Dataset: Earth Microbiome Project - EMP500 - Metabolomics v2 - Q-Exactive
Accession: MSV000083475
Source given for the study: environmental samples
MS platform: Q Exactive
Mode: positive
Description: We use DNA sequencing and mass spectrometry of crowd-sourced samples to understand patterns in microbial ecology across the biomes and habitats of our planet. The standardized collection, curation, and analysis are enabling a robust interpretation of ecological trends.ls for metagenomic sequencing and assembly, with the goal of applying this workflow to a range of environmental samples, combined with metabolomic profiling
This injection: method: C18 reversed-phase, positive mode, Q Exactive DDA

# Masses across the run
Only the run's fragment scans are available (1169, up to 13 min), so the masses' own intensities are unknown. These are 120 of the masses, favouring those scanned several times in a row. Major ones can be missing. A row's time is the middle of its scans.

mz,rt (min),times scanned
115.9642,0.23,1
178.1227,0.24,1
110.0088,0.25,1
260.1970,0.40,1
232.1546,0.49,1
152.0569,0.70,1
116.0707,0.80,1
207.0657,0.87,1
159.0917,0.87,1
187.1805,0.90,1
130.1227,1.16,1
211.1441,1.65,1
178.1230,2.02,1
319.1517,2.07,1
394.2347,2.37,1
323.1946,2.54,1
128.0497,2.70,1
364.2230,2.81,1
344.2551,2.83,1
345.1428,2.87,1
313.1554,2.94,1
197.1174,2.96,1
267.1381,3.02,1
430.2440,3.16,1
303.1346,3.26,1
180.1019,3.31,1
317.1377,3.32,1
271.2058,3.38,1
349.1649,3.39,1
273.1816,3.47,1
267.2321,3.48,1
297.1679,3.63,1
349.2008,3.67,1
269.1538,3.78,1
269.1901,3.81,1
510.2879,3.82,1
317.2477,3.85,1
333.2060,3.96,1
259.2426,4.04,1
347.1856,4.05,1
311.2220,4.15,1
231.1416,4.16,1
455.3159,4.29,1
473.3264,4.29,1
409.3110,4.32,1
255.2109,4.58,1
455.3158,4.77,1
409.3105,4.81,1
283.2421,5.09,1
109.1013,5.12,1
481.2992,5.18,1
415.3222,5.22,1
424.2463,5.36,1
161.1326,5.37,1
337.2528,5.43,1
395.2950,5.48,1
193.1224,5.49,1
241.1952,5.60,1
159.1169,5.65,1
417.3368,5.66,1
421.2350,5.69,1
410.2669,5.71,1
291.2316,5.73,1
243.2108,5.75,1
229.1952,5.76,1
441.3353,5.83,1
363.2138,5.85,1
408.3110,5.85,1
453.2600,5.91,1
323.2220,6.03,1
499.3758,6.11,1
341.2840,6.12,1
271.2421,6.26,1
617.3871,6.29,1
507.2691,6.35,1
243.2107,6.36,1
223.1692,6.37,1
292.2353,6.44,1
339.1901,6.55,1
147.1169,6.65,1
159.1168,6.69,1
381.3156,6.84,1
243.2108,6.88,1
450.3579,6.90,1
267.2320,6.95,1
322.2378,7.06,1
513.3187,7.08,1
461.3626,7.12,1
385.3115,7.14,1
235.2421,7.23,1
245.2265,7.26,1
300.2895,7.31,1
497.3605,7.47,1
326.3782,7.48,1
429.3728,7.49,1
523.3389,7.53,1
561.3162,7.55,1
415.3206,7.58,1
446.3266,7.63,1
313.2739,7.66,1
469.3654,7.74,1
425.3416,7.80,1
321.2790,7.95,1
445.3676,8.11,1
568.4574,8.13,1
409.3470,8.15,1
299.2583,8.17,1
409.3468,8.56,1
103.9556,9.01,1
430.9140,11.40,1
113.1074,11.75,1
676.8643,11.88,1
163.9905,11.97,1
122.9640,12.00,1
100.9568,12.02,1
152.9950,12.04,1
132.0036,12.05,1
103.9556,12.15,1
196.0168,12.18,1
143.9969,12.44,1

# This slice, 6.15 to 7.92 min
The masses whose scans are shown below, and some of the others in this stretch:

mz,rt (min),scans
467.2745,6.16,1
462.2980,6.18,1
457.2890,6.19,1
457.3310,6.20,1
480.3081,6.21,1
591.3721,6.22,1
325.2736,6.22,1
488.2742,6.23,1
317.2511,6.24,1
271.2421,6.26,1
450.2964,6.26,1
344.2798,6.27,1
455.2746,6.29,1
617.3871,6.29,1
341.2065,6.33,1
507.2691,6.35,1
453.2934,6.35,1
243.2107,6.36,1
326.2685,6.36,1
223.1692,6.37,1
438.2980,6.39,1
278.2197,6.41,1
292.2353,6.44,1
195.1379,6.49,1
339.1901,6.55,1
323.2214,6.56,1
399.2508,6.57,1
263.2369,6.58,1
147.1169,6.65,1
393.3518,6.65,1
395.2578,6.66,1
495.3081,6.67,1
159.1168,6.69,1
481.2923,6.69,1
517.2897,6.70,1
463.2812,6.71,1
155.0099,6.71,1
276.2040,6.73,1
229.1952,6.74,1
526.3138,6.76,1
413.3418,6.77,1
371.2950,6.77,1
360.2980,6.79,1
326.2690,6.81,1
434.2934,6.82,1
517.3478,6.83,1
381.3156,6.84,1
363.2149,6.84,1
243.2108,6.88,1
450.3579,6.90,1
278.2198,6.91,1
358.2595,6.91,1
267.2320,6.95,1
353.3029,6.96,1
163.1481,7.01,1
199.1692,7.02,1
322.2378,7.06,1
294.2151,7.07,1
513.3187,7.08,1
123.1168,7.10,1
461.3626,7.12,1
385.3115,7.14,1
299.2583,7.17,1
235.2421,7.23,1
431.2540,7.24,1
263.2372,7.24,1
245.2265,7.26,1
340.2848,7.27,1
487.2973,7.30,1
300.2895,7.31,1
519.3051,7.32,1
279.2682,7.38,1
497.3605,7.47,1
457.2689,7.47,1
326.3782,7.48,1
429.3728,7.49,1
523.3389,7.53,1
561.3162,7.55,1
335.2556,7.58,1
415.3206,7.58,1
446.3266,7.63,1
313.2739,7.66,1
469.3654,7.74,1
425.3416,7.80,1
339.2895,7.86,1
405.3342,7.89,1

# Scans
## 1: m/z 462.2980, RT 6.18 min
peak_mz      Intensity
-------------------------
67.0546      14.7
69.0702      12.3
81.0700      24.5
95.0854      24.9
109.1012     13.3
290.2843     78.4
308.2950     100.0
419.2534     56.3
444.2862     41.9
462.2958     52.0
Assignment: Best ion formula, uncertain: C23H45NO6P+. Estimated probability 0.67. Class: Glycerophospholipids.
Fragment ions: 462.2958: precursor | 308.2950: C20H38NO+ | 290.2843: C20H36N+ | 109.1012: C8H13+ | 95.0854: C7H11+ | 81.0700: C6H9+ | 69.0702: C5H9+ | 67.0546: C5H7+

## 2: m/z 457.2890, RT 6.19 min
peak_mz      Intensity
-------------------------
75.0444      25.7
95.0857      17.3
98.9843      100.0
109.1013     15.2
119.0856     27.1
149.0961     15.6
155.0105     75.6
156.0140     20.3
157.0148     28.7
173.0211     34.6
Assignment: Best ion formula, uncertain: C21H42N2NaO7+. Another ion of the same compound would help confirm this. Estimated probability 0.52.
Fragment ions: 149.0961: C10H13O+ | 119.0856: C9H11+ | 109.1013: C8H13+ | 95.0857: C7H11+ | 75.0444: C3H7O2+

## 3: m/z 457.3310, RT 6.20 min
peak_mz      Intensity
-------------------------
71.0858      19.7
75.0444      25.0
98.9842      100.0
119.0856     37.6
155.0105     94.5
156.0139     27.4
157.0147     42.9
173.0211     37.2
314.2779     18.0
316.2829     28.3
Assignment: The ion is C29H45O4+. This scan alone may not settle the call. Some main peaks are unassigned, so the spectrum may be mixed.

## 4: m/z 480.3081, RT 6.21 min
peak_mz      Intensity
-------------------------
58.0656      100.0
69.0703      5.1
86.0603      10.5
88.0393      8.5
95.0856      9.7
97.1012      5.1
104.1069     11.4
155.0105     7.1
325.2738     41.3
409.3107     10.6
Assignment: Ion C23H47NO7P+, likely [M+H]+ of C23H46NO7P; structure open. Estimated probability 0.93.
Fragment ions: 325.2738: C20H37O3+ | 155.0105: C3H8O5P+ | 104.1069: C5H14NO+ | 97.1012: C7H13+ | 95.0856: C7H11+ | 88.0393: C3H6NO2+ | 86.0603: C4H8NO+ | 69.0703: C5H9+ | 58.0656: C3H8N+

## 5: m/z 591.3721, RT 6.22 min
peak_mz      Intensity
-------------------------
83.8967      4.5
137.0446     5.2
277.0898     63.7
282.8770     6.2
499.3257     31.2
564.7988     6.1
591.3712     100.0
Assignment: Formula candidates: C34H55O6S+, score 0.64. If right, neutral C34H54O6S, [M+H]+. Under C34H55O6S+: assigned ions: 499.3257 C31H47O3S+, 277.0898 C15H17O3S+, 137.0446 C4H9O5+.

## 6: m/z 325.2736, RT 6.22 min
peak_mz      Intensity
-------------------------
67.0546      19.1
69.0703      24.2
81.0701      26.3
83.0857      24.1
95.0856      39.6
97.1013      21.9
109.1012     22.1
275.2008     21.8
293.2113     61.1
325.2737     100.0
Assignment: The ion is C20H37O3+. Estimated probability 0.98.
Fragment ions: 325.2737: precursor | 109.1012: C8H13+ | 97.1013: C7H13+ | 95.0856: C7H11+ | 83.0857: C6H11+ | 81.0701: C6H9+ | 69.0703: C5H9+ | 67.0546: C5H7+

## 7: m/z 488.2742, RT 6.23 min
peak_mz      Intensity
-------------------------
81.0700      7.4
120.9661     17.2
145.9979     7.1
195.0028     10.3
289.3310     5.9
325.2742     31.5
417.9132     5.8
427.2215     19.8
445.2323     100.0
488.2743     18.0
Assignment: Ion C22H44NNaO7P+, likely [M+Na]+ of C22H44NO7P; structure open. Estimated probability 0.97.
Fragment ions: 488.2743: precursor | 445.2323: C20H39NaO7P+ (C2H5N lost) | 427.2215: C20H37NaO6P+ (C2H7NO lost) | 325.2742: C20H37O3+ | 195.0028: C3H9NaO6P+ | 145.9979: C2H6NNaO3P+ | 81.0700: C6H9+

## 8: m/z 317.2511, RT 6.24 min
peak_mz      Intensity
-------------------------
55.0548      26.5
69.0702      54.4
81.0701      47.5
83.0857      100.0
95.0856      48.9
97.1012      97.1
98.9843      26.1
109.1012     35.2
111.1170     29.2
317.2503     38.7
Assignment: Best ion formula, uncertain: C18H37O2S+. Estimated probability 0.69.
Ranked candidates for C18H36O2S [M+H]+: 17-methylsulfinylheptadecan-2-one, CC(=O)CCCCCCCCCCCCCCCS(C)=O: 0.15 | other: 0.85
Fragment ions: 317.2503: precursor | 111.1170: C8H15+ | 109.1012: C8H13+ | 97.1012: C7H13+ | 95.0856: C7H11+ | 83.0857: C6H11+ | 81.0701: C6H9+ | 69.0702: C5H9+ | 55.0548: C4H7+

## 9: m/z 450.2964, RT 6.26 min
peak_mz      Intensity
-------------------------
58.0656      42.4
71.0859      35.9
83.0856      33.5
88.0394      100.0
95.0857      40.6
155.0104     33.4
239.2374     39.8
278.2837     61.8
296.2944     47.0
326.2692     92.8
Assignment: Formula only (level 4): C24H39N3O5, [M+H]+.
Fragment ions: 326.2692: C19H36NO3+ | 278.2837: C19H36N+ | 239.2374: C16H31O+ | 95.0857: C7H11+ | 88.0394: C3H6NO2+ | 83.0856: C6H11+ | 71.0859: C5H11+ | 58.0656: C3H8N+

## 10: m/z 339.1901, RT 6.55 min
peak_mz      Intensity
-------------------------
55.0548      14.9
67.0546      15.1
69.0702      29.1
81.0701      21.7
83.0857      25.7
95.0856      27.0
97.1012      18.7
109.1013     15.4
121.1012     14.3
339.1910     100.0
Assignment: Low-mass fragments fit 109.1013 C8H13+, 97.1012 C7H13+, 95.0856 C7H11+, 83.0857 C6H11+, 81.0701 C6H9+, 69.0702 C5H9+, 67.0546 C5H7+.

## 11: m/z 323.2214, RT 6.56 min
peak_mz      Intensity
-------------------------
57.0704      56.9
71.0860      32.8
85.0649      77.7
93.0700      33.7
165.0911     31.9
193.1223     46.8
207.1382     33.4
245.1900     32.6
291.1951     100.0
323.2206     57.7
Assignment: Tentatively the lipid FA 18:4;O2 methyl ester (C19H30O4, [M+H]+). Estimated probability 0.58.
Fragment ions: 323.2206: precursor | 291.1951: C18H27O3+ (CH4O lost) | 245.1900: C17H25O+ (C2H6O3 lost) | 207.1382: C13H19O2+ | 193.1223: C12H17O2+ | 165.0911: C10H13O2+ | 93.0700: C7H9+ | 85.0649: C5H9O+ | 71.0860: C5H11+ | 57.0704: C4H9+

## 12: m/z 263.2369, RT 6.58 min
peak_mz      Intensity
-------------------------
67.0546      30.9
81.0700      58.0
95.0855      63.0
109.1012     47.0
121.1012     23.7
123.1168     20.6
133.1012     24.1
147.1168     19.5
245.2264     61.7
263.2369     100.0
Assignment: The ion is C18H31O+. Estimated probability 1.00. Class: Fatty Acyls.
Fragment ions: 263.2369: precursor | 245.2264: C18H29+ (H2O lost) | 147.1168: C11H15+ | 123.1168: C9H15+ | 109.1012: C8H13+ | 95.0855: C7H11+ | 81.0700: C6H9+ | 67.0546: C5H7+

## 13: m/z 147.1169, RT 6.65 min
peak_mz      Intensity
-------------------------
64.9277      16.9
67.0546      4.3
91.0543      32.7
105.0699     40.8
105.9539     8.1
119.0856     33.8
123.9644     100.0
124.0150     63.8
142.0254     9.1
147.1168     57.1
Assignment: Best ion formula, uncertain: C11H15+. Some main peaks are unassigned, so the spectrum may be mixed.

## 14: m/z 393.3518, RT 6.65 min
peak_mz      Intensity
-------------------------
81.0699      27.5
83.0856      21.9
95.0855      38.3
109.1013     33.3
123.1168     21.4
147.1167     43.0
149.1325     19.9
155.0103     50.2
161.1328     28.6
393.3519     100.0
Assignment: The ion is C29H45+. Another ion of the same compound would help confirm this. Estimated probability 0.95.
Fragment ions: 393.3519: precursor | 161.1328: C12H17+ | 149.1325: C11H17+ | 147.1167: C11H15+ | 123.1168: C9H15+ | 109.1013: C8H13+ | 95.0855: C7H11+ | 83.0856: C6H11+ | 81.0699: C6H9+

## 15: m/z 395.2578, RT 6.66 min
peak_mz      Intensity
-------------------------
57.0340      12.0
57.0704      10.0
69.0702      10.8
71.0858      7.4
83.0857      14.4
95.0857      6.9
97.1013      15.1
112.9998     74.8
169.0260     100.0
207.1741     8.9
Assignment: Best ion formula, uncertain: C21H40NaO3S+. Another ion of the same compound would help confirm this. Estimated probability 0.51.
Fragment ions: 207.1741: C14H23O+ | 97.1013: C7H13+ | 95.0857: C7H11+ | 83.0857: C6H11+ | 71.0858: C5H11+ | 69.0702: C5H9+ | 57.0704: C4H9+ | 57.0340: C3H5O+

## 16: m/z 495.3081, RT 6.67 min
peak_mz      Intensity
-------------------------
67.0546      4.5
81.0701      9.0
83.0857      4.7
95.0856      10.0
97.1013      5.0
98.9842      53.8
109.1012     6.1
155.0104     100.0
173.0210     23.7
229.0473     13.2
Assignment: Ion C24H48O8P+, likely [M+H]+ of C24H47O8P; structure open. Estimated probability 0.99. Class: Glycerophospholipids.
Fragment ions: 229.0473: C6H14O7P+ | 173.0210: C3H10O6P+ | 155.0104: C3H8O5P+ | 109.1012: C8H13+ | 98.9842: H4O4P+ | 97.1013: C7H13+ | 95.0856: C7H11+ | 83.0857: C6H11+ | 81.0701: C6H9+ | 67.0546: C5H7+

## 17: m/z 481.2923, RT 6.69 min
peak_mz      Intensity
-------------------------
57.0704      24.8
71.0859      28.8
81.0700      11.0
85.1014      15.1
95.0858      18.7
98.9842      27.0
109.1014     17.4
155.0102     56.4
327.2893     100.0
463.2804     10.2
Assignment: Best ion formula, uncertain: C23H46O8P+. Estimated probability 0.79. Class: Glycerophospholipids.
Fragment ions: 327.2893: C20H39O3+ | 155.0102: C3H8O5P+ | 109.1014: C8H13+ | 98.9842: H4O4P+ | 95.0858: C7H11+ | 85.1014: C6H13+ | 81.0700: C6H9+ | 71.0859: C5H11+ | 57.0704: C4H9+

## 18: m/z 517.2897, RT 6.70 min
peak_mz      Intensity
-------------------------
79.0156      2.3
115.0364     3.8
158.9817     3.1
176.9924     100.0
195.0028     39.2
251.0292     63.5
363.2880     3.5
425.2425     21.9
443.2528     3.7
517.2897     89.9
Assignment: Elutes with scan 16, and the two masses fit one molecule, C24H47O8P, as [M+H]+ there and [M+Na]+ here. Tentatively the lipid LPG O-18:2 (C24H47O8P, [M+Na]+). Estimated probability 0.66.
Fragment ions: 517.2897: precursor | 425.2425: C21H39NaO5P+ (C3H8O3 lost) | 251.0292: C6H13NaO7P+ | 195.0028: C3H9NaO6P+ | 176.9924: C3H7NaO5P+

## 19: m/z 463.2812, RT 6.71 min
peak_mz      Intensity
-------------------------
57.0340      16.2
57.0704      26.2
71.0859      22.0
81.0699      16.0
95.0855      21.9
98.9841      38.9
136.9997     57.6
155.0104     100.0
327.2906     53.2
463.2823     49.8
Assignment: Formula candidates: C23H44O7P+, score 0.24. Low-mass fragments fit 95.0855 C7H11+, 81.0699 C6H9+, 71.0859 C5H11+, 57.0704 C4H9+, 57.0340 C3H5O+.

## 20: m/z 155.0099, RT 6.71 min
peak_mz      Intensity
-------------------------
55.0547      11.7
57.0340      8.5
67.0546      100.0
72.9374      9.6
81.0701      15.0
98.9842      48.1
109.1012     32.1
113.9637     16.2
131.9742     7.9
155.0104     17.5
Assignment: Best ion formula, uncertain: C3H8O5P+. This scan alone may not settle the call. Some main peaks are unassigned, so the spectrum may be mixed.

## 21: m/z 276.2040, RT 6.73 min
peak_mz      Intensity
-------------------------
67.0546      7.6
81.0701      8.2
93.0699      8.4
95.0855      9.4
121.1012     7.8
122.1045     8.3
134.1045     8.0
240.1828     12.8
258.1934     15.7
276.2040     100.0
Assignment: Best ion formula, uncertain: C18H27O2+. The selected precursor is its M+1 isotope peak.

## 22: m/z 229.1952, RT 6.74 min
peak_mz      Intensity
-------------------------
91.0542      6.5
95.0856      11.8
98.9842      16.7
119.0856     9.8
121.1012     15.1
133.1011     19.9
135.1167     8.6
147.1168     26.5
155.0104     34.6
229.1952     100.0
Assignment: The ion is C17H25+. Estimated probability 0.98.
Fragment ions: 229.1952: precursor | 147.1168: C11H15+ (C6H10 lost) | 119.0856: C9H11+ | 95.0856: C7H11+ | 91.0542: C7H7+

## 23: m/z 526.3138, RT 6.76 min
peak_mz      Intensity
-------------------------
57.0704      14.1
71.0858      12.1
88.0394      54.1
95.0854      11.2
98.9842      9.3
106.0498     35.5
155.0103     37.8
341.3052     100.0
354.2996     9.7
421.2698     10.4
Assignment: Tentatively the lipid LPS 18:0 (C24H48NO9P, [M+H]+). This scan alone may not settle the call. Estimated probability 0.67.
Fragment ions: 354.2996: C21H40NO3+ | 341.3052: C21H41O3+ | 155.0103: C3H8O5P+ | 106.0498: C3H8NO3+ | 98.9842: H4O4P+ | 95.0854: C7H11+ | 88.0394: C3H6NO2+ | 71.0858: C5H11+ | 57.0704: C4H9+

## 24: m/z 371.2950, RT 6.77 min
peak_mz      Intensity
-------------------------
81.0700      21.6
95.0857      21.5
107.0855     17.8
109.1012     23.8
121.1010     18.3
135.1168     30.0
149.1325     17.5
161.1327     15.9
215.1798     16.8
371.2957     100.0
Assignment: [M+H-2H2O]+ of C25H42O4; probably Methyl Deoxycholate, COC(=O)CCC(C)C1CCC2C3CCC4CC(O)CCC4(C)C3CC(O)C12C or a near isomer. Estimated probability 0.84. Class: Steroids and steroid derivatives.
Ranked candidates: Methyl Deoxycholate, COC(=O)CCC(C)C1CCC2C3CCC4CC(O)CCC4(C)C3CC(O)C12C as [M+H-2H2O]+: 0.48 | COC(=O)CCC(C)C1CCC2C3C(O)CC4CC(O)CCC4(C)C3CCC12C as [M+H-2H2O]+: 0.06 | COC(=O)CCC(C)C1CCC2C3CCC4C=CCCC4(C)C3CC(O)C12C as [M+H-H2O]+: 0.05 | COC(=O)CCC(C)C1CCC2C3CCC4CC(O)CCC4(C)C3C(O)CC12C as [M+H-2H2O]+: 0.05 | CC(CCC(=O)O)C1(C)CCC2C3C(O)CC4CC(O)CCC4(C)C3CCC21C as [M+H-2H2O]+: 0.03 | other: 0.33
Fragment ions: 371.2957: precursor | 215.1798: C16H23+ | 161.1327: C12H17+ | 149.1325: C11H17+ | 109.1012: C8H13+ | 107.0855: C8H11+ | 95.0857: C7H11+ | 81.0700: C6H9+

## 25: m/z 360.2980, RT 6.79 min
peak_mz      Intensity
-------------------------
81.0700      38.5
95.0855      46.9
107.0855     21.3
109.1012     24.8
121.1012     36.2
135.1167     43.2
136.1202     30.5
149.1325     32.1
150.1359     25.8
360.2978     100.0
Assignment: Tentatively the lipid FA 22:4;O ethyl ester (C24H40O3, [M+H-H2O]+). The selected precursor is its M+1 isotope peak. Estimated probability 0.52.

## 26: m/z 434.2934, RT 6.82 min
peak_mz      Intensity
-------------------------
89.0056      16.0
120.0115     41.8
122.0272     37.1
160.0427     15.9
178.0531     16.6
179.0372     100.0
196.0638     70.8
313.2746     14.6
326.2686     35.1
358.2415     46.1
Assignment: Tentatively CCCCCCCCCCCCCCCC(=O)NC(CSCC(O)CO)C(=O)O or a related isomer (C22H43NO5S, [M+H]+). Estimated probability 0.51. Class: Carboxylic acids and derivatives.
Fragment ions: 358.2415: C19H36NO3S+ (C3H8O2 lost) | 326.2686: C19H36NO3+ | 313.2746: C19H37O3+ | 196.0638: C6H14NO4S+ | 179.0372: C6H11O4S+ | 178.0531: C6H12NO3S+ | 160.0427: C6H10NO2S+ | 122.0272: C3H8NO2S+ | 120.0115: C3H6NO2S+ | 89.0056: C3H5OS+

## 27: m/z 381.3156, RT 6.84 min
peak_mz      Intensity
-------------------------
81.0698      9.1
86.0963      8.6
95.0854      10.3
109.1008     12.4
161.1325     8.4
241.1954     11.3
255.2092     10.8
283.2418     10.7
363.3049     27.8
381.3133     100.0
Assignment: Precursor loses H2O to 363.3049. Low-mass fragments fit 161.1325 C12H17+, 109.1008 C8H13+, 95.0854 C7H11+, 86.0963 C5H12N+, 81.0698 C6H9+. Commonly read as 86.0963 (leucine or isoleucine immonium), though other structures fit.

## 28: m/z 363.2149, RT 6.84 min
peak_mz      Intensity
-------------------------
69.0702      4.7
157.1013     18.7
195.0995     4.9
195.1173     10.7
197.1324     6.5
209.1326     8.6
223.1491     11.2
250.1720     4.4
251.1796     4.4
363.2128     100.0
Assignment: Low-mass fragments fit 157.1013 C12H13+, 69.0702 C5H9+.

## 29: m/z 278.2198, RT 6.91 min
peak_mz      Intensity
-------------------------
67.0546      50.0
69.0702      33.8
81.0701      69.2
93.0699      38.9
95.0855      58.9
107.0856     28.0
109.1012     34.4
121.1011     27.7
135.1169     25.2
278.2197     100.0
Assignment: The ion is C18H29O2+. The selected precursor is its M+1 isotope peak. Estimated probability 0.98.

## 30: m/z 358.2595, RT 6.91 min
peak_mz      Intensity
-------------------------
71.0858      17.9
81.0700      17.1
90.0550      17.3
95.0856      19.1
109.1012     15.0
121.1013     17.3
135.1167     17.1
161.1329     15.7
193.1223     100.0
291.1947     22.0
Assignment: Formula candidates: C19H36NO5+, score 0.66. Under C19H36NO5+: assigned product ions: 291.1947 C18H27O3+, 193.1223 C12H17O2+, 161.1329 C12H17+, 109.1012 C8H13+, 95.0856 C7H11+, 90.0550 C3H8NO2+, 81.0700 C6H9+, 71.0858 C5H11+.

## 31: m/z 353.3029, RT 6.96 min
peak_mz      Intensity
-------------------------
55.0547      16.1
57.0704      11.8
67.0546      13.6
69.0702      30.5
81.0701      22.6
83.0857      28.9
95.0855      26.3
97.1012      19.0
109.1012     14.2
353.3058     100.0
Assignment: Formula candidates: C20H42NaO3+, score 0.12. Low-mass fragments fit 109.1012 C8H13+, 97.1012 C7H13+, 95.0855 C7H11+, 83.0857 C6H11+, 81.0701 C6H9+, 69.0702 C5H9+, 67.0546 C5H7+, 57.0704 C4H9+, 55.0547 C4H7+.

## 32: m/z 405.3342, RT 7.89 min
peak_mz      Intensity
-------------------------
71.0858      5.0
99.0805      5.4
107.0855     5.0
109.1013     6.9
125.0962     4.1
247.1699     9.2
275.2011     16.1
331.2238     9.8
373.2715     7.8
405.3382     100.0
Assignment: Low-mass fragments fit 125.0962 C8H13O+, 109.1013 C8H13+, 107.0855 C8H11+, 99.0805 C6H11O+, 71.0858 C5H11+.

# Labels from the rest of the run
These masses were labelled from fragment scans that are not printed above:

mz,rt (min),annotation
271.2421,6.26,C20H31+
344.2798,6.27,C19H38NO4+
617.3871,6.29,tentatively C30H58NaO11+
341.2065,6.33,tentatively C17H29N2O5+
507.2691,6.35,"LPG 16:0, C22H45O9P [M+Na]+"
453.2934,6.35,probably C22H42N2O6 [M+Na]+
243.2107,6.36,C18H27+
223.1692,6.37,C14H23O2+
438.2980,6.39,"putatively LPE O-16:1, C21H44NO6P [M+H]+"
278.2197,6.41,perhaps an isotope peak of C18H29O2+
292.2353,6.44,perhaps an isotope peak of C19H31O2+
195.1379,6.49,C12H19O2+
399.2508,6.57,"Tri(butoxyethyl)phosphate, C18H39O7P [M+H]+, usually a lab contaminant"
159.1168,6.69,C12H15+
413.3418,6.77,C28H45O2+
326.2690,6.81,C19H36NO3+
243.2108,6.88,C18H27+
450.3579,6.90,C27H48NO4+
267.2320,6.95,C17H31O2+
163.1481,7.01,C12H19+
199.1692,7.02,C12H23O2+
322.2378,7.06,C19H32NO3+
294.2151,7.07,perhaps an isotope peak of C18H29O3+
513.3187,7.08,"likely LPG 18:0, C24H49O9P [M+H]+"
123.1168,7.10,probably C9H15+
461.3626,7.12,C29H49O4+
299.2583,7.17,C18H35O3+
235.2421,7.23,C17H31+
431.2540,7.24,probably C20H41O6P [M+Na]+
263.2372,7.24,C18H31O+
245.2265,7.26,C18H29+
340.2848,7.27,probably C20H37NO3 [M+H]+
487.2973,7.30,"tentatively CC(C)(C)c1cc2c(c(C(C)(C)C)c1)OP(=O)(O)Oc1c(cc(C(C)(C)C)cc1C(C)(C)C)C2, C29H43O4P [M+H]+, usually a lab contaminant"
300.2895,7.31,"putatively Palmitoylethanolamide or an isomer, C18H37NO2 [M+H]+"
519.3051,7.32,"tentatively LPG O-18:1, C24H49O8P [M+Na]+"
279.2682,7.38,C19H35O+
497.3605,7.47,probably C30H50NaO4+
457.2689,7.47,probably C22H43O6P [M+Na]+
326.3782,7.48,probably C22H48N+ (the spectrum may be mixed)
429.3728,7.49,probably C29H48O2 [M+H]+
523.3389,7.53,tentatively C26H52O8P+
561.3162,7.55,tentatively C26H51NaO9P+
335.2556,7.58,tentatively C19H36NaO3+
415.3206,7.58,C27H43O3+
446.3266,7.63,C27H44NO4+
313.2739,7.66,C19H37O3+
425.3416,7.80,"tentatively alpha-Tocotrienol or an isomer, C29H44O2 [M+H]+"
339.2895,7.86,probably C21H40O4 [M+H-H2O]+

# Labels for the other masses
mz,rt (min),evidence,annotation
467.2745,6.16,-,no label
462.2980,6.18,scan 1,tentatively C23H45NO6P+
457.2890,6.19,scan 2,tentatively C21H42N2NaO7+
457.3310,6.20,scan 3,probably C29H45O4+ (the spectrum may be mixed)
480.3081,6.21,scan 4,probably C23H46NO7P [M+H]+
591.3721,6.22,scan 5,no label
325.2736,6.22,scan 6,C20H37O3+
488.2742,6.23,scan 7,probably C22H44NO7P [M+Na]+
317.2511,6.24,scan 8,tentatively C18H37O2S+
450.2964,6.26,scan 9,probably C24H39N3O5 [M+H]+
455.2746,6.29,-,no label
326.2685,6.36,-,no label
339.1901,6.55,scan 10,no label
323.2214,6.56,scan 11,"tentatively FA 18:4;O2 methyl ester, C19H30O4 [M+H]+"
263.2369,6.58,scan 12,C18H31O+
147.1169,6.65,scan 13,tentatively C11H15+ (the spectrum may be mixed)
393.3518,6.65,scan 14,probably C29H45+
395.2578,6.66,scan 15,tentatively C21H40NaO3S+
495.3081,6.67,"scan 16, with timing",probably [M+H]+ of the molecule that gives 517.2897 (tentatively LPG O-18:2)
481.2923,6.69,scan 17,tentatively C23H46O8P+
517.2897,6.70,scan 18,"tentatively LPG O-18:2, C24H47O8P [M+Na]+"
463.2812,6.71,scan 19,no label
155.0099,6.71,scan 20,tentatively C3H8O5P+ (the spectrum may be mixed)
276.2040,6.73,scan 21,perhaps an isotope peak of C18H27O2+
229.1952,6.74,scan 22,C17H25+
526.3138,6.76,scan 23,"tentatively LPS 18:0, C24H48NO9P [M+H]+"
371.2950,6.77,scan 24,"likely Methyl Deoxycholate or an isomer, C25H42O4 [M+H-2H2O]+"
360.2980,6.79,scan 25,perhaps an isotope peak of C24H39O2+
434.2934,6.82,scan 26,"tentatively CCCCCCCCCCCCCCCC(=O)NC(CSCC(O)CO)C(=O)O or an isomer, C22H43NO5S [M+H]+"
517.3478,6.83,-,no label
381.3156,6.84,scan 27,no label
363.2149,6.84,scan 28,no label
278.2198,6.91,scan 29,perhaps an isotope peak of C18H29O2+
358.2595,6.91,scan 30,no label
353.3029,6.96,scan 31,no label
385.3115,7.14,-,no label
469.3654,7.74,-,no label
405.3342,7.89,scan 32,no label

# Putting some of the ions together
- At 6.70 min, 2 masses probably come from one molecule, tentatively LPG O-18:2 (C24H47O8P): 517.2897 [M+Na]+ and 495.3081 [M+H]+.